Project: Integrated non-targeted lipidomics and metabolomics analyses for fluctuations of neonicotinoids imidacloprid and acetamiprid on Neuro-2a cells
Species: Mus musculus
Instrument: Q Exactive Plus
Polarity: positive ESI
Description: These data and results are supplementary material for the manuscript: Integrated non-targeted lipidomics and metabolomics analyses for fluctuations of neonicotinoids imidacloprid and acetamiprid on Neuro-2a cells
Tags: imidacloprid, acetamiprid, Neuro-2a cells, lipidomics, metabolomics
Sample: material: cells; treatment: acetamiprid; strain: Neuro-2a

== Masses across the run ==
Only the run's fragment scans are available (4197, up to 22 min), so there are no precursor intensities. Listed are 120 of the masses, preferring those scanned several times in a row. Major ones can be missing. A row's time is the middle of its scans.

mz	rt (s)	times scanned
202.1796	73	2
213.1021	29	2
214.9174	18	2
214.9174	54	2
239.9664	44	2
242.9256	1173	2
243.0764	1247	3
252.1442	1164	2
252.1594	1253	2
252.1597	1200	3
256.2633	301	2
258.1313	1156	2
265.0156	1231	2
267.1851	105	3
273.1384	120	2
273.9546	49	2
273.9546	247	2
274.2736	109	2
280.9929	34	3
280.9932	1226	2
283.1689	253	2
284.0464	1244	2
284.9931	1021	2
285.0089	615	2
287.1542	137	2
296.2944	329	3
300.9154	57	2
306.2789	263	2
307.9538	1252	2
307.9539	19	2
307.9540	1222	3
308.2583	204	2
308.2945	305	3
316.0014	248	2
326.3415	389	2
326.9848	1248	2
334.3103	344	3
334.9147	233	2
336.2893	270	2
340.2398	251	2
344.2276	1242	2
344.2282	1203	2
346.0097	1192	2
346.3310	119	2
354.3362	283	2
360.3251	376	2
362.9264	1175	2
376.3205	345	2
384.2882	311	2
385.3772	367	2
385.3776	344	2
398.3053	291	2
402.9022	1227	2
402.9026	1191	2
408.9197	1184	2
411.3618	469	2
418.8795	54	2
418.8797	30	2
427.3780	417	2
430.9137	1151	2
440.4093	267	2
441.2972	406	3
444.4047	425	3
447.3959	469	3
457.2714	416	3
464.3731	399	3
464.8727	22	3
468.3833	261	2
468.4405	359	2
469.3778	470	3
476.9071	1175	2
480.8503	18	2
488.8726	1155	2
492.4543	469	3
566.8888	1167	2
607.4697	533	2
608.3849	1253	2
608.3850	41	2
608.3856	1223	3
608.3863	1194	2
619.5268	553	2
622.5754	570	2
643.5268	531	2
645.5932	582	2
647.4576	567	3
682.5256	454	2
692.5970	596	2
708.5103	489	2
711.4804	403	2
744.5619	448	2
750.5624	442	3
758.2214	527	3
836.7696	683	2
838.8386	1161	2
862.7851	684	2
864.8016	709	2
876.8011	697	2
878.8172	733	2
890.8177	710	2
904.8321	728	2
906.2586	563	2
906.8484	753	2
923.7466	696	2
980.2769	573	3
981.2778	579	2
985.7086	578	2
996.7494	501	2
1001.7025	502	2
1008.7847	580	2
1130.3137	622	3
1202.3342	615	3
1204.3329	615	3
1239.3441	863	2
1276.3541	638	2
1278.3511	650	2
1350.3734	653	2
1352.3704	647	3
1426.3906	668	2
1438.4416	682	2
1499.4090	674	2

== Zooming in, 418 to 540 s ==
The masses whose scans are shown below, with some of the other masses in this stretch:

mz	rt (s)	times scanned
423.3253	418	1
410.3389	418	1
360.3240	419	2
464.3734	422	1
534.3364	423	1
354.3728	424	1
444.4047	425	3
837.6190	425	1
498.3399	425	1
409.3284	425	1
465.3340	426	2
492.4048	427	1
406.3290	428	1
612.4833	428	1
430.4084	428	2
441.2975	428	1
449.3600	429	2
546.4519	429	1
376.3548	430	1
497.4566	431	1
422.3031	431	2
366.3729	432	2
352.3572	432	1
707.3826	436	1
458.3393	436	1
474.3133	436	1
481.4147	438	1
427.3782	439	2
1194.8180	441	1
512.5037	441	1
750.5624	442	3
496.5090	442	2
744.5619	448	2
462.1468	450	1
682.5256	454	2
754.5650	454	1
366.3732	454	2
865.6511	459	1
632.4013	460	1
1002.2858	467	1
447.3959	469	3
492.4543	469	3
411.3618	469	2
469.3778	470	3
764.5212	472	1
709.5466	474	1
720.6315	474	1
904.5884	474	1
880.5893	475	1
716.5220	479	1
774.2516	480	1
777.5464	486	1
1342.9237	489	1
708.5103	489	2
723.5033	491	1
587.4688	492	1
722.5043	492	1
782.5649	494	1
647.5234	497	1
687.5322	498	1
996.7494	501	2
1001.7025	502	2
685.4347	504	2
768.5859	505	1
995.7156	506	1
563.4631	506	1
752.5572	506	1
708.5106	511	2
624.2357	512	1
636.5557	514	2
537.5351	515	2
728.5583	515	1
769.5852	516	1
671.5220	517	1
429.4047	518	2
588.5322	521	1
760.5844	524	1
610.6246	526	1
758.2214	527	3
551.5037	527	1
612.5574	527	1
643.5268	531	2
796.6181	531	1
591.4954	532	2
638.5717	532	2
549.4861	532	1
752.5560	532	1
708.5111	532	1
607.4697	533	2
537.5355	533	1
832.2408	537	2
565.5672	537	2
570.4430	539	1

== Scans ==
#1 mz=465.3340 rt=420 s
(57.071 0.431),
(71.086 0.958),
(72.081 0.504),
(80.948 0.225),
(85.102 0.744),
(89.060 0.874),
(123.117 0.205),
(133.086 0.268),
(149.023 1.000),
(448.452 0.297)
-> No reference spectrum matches. No formula scored well. Fragments with one fitting formula: 89.060 C4H9O2+, 85.102 C6H13+, 72.081 C4H10N+, 71.086 C5H11+, 57.071 C4H9+. Often a marker: 89.060 (polyethylene glycol unit); isomers are possible.

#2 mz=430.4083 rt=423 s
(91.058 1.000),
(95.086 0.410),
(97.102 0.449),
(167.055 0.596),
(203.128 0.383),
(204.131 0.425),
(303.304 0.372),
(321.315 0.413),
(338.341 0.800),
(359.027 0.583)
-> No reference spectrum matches. No formula scored well. Fragments with one fitting formula: 97.102 C7H13+, 95.086 C7H11+.

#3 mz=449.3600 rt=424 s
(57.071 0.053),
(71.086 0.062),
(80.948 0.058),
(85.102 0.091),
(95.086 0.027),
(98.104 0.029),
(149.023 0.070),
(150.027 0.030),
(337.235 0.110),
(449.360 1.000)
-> Tentative composition C26H50NaO4+.
Possible structures for C26H50O4 [M+Na]+ (probability): bis (2ethylhexyl) sebacate, CCCCC(CC)COC(=O)CCCCCCCCC(=O)OCC(CC)CCCC (8%); bis(6-methylheptyl) decanedioate, CC(C)CCCCCOC(=O)CCCCCCCCC(=O)OCCCCCC(C)C (6%); Dioctyl sebacate, CCCCCCCCOC(=O)CCCCCCCCC(=O)OCCCCCCCC (5%); other (81%)
Fragment ions: 57.071: C4H9+; 71.086: C5H11+; 85.102: C6H13+; 95.086: C7H11+; 337.235: C18H34NaO4+; 449.360: precursor

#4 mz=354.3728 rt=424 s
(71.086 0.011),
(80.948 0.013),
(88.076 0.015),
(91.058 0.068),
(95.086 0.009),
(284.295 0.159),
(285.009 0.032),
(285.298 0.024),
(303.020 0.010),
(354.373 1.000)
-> Ion C23H48NO+, likely [M+H]+ of C23H47NO; structure open.
Possible structures for C23H47NO [M+H]+ (probability): CCCCCCCCCCCCCCCCCC(=O)NCC(C)CC (in silico) (11%); amylamine-C18:0, CCCCCCCCCCCCCCCCCC(=O)NCCCCC (3%); other (86%)
Fragment ions: 71.086: C5H11+; 88.076: C4H10NO+; 95.086: C7H11+; 284.295: C18H38NO+ loss of C5H10; 354.373: precursor

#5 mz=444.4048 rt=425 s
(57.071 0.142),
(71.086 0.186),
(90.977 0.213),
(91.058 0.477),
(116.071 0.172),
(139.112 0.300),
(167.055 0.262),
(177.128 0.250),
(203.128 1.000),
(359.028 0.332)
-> Tentative composition C26H54NO4+. A better scan would help confirm this.
Possible structures for C26H50O4 [M+NH4]+ (probability): Dioctyl sebacate, CCCCCCCCOC(=O)CCCCCCCCC(=O)OCCCCCCCC (22%); other (78%)
Fragment ions: 57.071: C4H9+; 71.086: C5H11+; 139.112: C9H15O+; 177.128: C12H17O+; 203.128: C10H19O4+

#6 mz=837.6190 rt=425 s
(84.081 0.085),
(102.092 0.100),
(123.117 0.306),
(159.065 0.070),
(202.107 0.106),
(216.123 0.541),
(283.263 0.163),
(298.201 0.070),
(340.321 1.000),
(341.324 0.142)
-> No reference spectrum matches. No formula scored well. Fragments with one fitting formula: 102.092 C5H12NO+, 84.081 C5H10N+.

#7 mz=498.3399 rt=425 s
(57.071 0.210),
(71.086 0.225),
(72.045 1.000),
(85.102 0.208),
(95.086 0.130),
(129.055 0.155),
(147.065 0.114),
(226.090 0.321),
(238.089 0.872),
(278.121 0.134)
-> Tentative composition C31H48NO2S+.
Fragment ions: 57.071: C4H9+; 71.086: C5H11+; 72.045: C3H6NO+; 85.102: C6H13+; 95.086: C7H11+; 226.090: C11H16NO2S+; 238.089: C12H16NO2S+; 278.121: C15H20NO2S+

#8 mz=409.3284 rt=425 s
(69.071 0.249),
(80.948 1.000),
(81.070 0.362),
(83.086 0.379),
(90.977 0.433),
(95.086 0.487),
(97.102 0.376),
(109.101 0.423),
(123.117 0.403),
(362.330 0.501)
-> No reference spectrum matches. No formula scored well. Fragments with one fitting formula: 109.101 C8H13+, 97.102 C7H13+, 95.086 C7H11+, 83.086 C6H11+, 81.070 C6H9+, 69.071 C5H9+.

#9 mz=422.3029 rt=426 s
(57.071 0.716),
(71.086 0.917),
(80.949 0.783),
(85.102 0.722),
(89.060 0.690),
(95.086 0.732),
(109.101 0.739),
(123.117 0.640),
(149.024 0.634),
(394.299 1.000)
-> Tentative composition C23H45KNO3+. Another ion of the same compound would help confirm this.
Fragment ions: 57.071: C4H9+; 71.086: C5H11+; 85.102: C6H13+; 95.086: C7H11+; 109.101: C8H13+

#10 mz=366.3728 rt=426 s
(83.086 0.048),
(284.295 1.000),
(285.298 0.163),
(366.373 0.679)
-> [M+H]+ of C24H47NO; a weak lead is N-cyclohexyloctadecanamide, CCCCCCCCCCCCCCCCCC(=O)NC1CCCCC1 or something close to it.
Fragment ions: 83.086: C6H11+; 284.295: C18H38NO+ loss of C6H10; 366.373: precursor

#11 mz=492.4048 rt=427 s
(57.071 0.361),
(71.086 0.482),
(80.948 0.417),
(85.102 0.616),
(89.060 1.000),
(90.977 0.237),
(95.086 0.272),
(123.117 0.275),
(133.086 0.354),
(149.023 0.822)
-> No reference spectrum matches. No formula scored well. Fragments with one fitting formula: 133.086 C6H13O3+, 95.086 C7H11+, 89.060 C4H9O2+, 85.102 C6H13+, 71.086 C5H11+, 57.071 C4H9+. Often a marker: 133.086 (polyethylene glycol unit), 89.060 (polyethylene glycol unit); isomers are possible.

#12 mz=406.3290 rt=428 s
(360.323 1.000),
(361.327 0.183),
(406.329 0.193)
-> Tentative composition C23H45NNaO3+. A better scan would help confirm this.
Possible structures for C23H45NO3 [M+Na]+ (probability): Serinolamide A, CCCCCCCCCCCCCC=CCCC(=O)N(C)C(CO)COC (19%); 11-(dodecanoylamino)undecanoic acid, CCCCCCCCCCCC(=O)NCCCCCCCCCCC(=O)O (3%); other (78%)
Fragment ions: 360.323: C22H43NNaO+ loss of CH2O2; 406.329: precursor

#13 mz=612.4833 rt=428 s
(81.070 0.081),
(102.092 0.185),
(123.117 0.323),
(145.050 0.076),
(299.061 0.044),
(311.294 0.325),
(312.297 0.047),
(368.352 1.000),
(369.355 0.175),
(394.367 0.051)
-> Tentative composition C35H66NO7+.
Possible structures for C35H65NO7 [M+H]+ (probability): CCCCCCCCCCCCCCCCCC(=O)OCCN1C(C)(C)CC(OC(=O)CCC(=O)OCCO)CC1(C)C (in silico) (20%); other (80%)
Fragment ions: 81.070: C6H9+; 102.092: C5H12NO+; 145.050: C6H9O4+; 311.294: C20H39O2+; 368.352: C23H46NO2+; 394.367: C25H48NO2+

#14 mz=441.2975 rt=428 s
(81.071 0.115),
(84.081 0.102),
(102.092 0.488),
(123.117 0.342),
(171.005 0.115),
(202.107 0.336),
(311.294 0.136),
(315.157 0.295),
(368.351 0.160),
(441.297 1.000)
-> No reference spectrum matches. No formula scored well. Fragments with one fitting formula: 102.092 C5H12NO+, 84.081 C5H10N+, 81.071 C6H9+. Often a marker: 84.081 (lysine or pipecolate immonium); isomers are possible.

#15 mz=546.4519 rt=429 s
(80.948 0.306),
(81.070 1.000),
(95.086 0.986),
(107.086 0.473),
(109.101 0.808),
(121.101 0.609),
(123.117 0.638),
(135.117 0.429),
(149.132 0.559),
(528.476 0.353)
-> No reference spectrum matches. No formula scored well. Fragments with one fitting formula: 149.132 C11H17+, 135.117 C10H15+, 121.101 C9H13+, 109.101 C8H13+, 107.086 C8H11+, 95.086 C7H11+, 81.070 C6H9+.

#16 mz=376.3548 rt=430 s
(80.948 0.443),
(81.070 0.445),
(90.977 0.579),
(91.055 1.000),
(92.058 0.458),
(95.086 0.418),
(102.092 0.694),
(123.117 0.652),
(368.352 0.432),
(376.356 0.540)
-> Composition C23H47NNaO+; not identified further. Another ion of the same compound would help confirm this.

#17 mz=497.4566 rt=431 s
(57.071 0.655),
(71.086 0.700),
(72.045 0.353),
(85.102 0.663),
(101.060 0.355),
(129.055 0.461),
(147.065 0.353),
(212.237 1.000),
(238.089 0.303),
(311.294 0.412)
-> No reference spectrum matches. No formula scored well. Fragments with one fitting formula: 101.060 C5H9O2+, 85.102 C6H13+, 72.045 C3H6NO+, 71.086 C5H11+, 57.071 C4H9+.

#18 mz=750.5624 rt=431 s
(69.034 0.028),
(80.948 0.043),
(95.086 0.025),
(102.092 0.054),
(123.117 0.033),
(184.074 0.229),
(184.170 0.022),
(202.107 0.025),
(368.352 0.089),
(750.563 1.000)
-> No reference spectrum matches. No formula scored well. Fragments with one fitting formula: 102.092 C5H12NO+, 95.086 C7H11+, 69.034 C4H5O+.

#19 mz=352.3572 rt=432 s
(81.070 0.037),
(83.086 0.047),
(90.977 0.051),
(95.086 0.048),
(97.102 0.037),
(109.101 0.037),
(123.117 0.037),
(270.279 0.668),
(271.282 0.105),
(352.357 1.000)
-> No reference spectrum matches. Candidate ion formulas, none certain: C23H46NO+, score 0.84. If right, neutral C23H45NO, [M+H]+. Assuming C23H46NO+: peaks explained: 270.279 C17H36NO+, 109.101 C8H13+, 97.102 C7H13+, 95.086 C7H11+, 83.086 C6H11+, 81.070 C6H9+.

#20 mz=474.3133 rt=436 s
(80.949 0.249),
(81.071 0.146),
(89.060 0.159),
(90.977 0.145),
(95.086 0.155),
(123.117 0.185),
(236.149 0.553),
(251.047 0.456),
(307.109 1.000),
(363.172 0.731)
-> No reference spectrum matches. No formula scored well. Fragments with one fitting formula: 95.086 C7H11+, 89.060 C4H9O2+, 81.071 C6H9+. Often a marker: 89.060 (polyethylene glycol unit); isomers are possible.

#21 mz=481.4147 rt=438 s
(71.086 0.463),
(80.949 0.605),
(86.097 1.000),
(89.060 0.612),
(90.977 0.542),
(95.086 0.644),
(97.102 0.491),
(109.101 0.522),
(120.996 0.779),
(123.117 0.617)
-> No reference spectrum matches. No formula scored well. Fragments with one fitting formula: 109.101 C8H13+, 97.102 C7H13+, 95.086 C7H11+, 89.060 C4H9O2+, 86.097 C5H12N+, 71.086 C5H11+. Often a marker: 89.060 (polyethylene glycol unit), 86.097 (leucine or isoleucine immonium); isomers are possible.

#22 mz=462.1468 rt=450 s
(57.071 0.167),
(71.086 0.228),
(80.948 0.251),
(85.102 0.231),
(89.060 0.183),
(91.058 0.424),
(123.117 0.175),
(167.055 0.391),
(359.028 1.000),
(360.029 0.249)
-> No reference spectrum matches. No formula scored well. Fragments with one fitting formula: 89.060 C4H9O2+, 85.102 C6H13+, 71.086 C5H11+, 57.071 C4H9+. Often a marker: 89.060 (polyethylene glycol unit); isomers are possible.

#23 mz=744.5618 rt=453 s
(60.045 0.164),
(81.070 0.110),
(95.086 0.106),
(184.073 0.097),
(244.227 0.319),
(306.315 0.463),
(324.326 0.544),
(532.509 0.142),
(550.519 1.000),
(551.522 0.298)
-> Ion C41H78NO10+, likely [M+H]+ of C41H77NO10; structure open.
Fragment ions: 60.045: C2H6NO+; 81.070: C6H9+; 95.086: C7H11+; 244.227: C14H30NO2+; 306.315: C21H40N+; 324.326: C21H42NO+; 532.509: C35H66NO2+; 550.519: C35H68NO3+

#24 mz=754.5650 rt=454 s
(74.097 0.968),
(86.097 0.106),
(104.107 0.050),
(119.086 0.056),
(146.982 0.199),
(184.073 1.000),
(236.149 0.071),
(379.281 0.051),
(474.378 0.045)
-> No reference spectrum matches. No formula scored well. Fragments with one fitting formula: 119.086 C9H11+, 86.097 C5H12N+, 74.097 C4H12N+.

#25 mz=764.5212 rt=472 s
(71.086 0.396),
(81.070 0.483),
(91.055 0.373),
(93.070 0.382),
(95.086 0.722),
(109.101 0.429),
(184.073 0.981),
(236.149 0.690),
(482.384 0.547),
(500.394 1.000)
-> Composition C43H75NO8P+; not identified further.
Fragment ions: 71.086: C5H11+; 81.070: C6H9+; 91.055: C7H7+; 93.070: C7H9+; 95.086: C7H11+; 109.101: C8H13+; 184.073: C5H15NO4P+; 236.149: C10H22NO5+; 482.384: C28H52NO5+

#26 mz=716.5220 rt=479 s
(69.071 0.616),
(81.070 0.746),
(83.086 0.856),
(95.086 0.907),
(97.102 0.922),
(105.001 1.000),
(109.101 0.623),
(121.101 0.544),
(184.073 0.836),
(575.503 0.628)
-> Composition C39H75NO8P+; not identified further. Class: Glycerophospholipids.
Fragment ions: 69.071: C5H9+; 81.070: C6H9+; 83.086: C6H11+; 95.086: C7H11+; 97.102: C7H13+; 109.101: C8H13+; 121.101: C9H13+; 184.073: C5H15NO4P+; 575.503: C37H67O4+

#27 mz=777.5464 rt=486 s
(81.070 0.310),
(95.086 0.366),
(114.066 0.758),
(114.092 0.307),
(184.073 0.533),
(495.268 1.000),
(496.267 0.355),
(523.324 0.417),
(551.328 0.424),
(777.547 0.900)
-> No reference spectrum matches. No formula scored well. Fragments with one fitting formula: 114.092 C6H12NO+, 114.066 C4H8N3O+, 95.086 C7H11+, 81.070 C6H9+.

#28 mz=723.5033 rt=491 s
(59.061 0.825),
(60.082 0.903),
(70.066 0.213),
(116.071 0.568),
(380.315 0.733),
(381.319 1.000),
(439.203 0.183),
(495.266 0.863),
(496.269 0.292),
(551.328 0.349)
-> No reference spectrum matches. No formula scored well. Fragments with one fitting formula: 116.071 C5H10NO2+, 70.066 C4H8N+, 60.082 C3H10N+, 59.061 C2H7N2+. Often a marker: 70.066 (proline immonium); isomers are possible.

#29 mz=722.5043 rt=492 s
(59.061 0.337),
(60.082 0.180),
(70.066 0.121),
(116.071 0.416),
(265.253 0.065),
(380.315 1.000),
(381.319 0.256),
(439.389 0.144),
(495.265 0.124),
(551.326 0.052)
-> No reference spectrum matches. No formula scored well. Fragments with one fitting formula: 116.071 C5H10NO2+, 70.066 C4H8N+, 60.082 C3H10N+, 59.061 C2H7N2+.

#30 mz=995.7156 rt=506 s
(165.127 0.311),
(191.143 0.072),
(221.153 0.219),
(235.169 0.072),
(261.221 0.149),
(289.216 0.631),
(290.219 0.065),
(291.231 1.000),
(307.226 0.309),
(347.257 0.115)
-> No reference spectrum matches. No formula scored well.

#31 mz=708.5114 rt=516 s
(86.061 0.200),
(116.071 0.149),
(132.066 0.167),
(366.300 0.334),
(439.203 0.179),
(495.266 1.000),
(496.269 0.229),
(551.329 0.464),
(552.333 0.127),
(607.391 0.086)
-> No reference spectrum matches. No formula scored well. Fragments with one fitting formula: 132.066 C5H10NO3+, 116.071 C5H10NO2+, 86.061 C4H8NO+.

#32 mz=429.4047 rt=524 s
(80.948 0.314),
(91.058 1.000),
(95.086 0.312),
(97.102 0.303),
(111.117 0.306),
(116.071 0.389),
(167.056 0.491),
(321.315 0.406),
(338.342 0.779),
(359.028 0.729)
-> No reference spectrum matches. No formula scored well. Neutral losses: C3H9NO2 to 338.342. Fragments with one fitting formula: 116.071 C5H10NO2+, 111.117 C8H15+, 97.102 C7H13+, 95.086 C7H11+.

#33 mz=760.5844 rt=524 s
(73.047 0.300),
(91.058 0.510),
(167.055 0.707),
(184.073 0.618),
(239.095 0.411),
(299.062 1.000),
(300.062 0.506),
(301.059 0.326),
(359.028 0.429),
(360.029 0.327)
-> Likely siloxane background ion.

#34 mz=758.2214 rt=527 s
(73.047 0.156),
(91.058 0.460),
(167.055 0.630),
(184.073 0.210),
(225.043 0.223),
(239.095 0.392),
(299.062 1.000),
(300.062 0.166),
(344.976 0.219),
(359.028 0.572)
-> Likely siloxane background ion.

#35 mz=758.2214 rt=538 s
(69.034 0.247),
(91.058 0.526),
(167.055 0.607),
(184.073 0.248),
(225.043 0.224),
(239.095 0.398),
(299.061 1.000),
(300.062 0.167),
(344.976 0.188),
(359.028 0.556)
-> Likely siloxane background ion.

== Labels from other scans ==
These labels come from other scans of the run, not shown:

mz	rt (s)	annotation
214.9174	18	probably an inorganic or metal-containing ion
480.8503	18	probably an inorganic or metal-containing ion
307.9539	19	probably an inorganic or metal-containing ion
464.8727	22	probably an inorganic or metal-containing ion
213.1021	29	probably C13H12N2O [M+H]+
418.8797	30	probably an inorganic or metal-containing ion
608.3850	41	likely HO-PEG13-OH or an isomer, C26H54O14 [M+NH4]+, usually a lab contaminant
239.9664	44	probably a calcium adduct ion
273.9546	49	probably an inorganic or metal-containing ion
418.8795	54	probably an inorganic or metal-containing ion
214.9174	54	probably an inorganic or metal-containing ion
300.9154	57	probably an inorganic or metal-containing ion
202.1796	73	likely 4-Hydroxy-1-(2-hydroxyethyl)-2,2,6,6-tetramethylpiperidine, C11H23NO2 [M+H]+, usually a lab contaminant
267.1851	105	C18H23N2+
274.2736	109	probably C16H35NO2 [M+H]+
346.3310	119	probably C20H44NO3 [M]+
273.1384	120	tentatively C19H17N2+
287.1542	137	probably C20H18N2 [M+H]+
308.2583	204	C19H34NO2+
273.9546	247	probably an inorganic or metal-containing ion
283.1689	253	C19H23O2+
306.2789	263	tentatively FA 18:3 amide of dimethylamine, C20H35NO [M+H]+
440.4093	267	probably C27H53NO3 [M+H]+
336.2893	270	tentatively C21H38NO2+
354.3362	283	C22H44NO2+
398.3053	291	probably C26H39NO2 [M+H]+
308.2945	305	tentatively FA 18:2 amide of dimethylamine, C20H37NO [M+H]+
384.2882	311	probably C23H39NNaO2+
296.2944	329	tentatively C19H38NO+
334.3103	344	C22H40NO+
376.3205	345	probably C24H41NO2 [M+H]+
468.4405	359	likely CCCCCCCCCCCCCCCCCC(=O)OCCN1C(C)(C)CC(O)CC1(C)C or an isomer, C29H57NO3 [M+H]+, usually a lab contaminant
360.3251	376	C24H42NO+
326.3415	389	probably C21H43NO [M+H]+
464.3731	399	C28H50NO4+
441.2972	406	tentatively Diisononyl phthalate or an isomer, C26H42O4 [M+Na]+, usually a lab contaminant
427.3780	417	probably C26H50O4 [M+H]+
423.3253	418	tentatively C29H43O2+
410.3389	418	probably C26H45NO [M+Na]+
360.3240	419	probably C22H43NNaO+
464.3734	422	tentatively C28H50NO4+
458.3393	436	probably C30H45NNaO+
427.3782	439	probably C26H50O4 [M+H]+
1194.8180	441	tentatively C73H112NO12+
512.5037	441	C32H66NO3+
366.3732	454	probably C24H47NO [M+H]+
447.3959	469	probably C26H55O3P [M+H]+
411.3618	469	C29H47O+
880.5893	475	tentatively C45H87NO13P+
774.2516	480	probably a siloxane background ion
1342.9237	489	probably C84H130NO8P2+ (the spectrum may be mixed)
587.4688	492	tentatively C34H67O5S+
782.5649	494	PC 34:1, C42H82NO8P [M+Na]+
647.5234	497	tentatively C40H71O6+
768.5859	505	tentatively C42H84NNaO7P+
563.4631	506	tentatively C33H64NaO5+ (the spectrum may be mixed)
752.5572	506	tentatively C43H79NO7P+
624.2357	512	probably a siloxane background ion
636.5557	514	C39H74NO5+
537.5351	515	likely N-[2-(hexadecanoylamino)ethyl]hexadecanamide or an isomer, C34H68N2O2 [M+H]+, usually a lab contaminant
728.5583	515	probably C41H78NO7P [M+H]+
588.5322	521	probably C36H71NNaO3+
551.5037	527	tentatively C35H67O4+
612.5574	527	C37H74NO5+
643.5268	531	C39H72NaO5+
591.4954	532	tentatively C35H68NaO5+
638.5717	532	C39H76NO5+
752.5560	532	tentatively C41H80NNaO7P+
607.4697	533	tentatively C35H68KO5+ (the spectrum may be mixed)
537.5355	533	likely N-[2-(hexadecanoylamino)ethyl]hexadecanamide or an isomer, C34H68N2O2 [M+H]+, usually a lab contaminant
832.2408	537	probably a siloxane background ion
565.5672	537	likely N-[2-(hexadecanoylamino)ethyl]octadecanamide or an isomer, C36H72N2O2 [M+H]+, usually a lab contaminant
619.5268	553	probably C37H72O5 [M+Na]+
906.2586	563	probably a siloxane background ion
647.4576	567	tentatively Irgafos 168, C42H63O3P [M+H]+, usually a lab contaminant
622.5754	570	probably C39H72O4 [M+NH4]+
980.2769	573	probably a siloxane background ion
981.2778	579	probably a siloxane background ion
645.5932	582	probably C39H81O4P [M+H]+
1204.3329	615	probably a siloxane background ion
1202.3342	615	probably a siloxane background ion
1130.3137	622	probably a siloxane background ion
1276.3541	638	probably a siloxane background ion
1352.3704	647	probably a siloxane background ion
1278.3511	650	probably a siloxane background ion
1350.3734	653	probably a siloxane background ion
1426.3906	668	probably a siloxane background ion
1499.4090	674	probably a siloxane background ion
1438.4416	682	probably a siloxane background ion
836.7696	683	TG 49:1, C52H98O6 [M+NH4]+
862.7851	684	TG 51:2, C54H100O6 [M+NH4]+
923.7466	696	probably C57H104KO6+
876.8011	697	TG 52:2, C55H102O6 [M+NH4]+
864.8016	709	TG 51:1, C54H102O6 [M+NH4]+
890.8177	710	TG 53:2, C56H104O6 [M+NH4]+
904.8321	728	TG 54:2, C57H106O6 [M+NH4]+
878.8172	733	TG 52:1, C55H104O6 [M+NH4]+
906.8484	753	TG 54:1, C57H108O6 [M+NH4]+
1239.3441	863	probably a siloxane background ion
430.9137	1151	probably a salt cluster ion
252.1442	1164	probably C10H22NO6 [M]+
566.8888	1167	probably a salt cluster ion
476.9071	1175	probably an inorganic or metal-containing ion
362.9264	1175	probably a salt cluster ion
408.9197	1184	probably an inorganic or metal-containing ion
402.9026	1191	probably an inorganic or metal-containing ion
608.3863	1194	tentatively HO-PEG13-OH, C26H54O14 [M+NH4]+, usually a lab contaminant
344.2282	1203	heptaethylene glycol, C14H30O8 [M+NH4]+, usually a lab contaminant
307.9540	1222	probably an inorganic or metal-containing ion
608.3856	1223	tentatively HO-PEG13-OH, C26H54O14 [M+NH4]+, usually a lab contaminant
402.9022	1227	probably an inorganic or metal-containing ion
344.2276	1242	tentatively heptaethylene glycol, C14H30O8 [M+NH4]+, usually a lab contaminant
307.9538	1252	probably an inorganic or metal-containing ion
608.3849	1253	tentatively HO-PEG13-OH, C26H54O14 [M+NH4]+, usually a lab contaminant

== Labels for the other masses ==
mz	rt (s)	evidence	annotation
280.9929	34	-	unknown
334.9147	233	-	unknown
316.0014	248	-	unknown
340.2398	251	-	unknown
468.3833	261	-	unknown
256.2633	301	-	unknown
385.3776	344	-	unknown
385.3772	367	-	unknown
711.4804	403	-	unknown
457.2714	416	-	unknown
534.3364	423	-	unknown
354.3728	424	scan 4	probably C23H47NO [M+H]+
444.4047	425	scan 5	tentatively C26H54NO4+
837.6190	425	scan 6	unknown
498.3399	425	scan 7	tentatively C31H48NO2S+
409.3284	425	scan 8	unknown
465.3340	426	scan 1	unknown
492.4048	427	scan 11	unknown
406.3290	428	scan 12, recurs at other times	tentatively C23H45NNaO3+ (perhaps background, or a peak's tail)
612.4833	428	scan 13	tentatively C35H66NO7+
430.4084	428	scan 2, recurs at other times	unknown (perhaps background, or a peak's tail)
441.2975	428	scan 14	unknown
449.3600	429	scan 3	tentatively C26H50NaO4+
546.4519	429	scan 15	unknown
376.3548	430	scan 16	probably C23H47NNaO+
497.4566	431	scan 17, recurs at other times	unknown (perhaps background, or a peak's tail)
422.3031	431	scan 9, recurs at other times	tentatively C23H45KNO3+ (perhaps background, or a peak's tail)
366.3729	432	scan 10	tentatively N-cyclohexyloctadecanamide or an isomer, C24H47NO [M+H]+, usually a lab contaminant
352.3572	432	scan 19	unknown
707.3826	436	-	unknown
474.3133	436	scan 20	unknown
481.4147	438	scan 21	unknown
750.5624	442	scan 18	unknown
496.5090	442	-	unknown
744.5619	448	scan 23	probably C41H77NO10 [M+H]+
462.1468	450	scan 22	unknown
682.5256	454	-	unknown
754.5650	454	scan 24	unknown
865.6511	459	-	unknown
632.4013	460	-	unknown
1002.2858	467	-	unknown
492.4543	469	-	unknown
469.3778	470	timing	probably [M+Na]+ of the molecule that gives 447.3959 (C26H55O3P)
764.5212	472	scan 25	C43H75NO8P+
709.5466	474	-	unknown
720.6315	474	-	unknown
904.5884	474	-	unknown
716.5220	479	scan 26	C39H75NO8P+
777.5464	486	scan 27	unknown
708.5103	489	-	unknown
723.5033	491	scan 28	unknown
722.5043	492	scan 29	unknown
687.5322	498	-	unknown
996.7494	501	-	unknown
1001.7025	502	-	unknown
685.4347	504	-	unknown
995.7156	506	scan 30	unknown
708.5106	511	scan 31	unknown
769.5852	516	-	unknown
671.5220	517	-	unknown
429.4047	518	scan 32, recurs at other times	unknown (perhaps background, or a peak's tail)
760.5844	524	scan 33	probably a siloxane background ion
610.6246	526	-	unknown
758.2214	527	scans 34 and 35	probably a siloxane background ion
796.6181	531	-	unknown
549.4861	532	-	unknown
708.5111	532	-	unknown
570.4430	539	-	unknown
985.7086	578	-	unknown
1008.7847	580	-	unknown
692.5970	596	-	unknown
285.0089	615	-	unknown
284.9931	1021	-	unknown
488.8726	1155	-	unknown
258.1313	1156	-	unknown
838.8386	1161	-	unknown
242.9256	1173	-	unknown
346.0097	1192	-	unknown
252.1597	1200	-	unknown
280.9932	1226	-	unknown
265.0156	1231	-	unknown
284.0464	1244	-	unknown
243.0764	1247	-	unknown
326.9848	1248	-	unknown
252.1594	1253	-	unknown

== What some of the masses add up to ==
- At 469 s, 2 masses probably come from one molecule, C26H55O3P: 447.3959 [M+H]+ and 469.3778 [M+Na]+.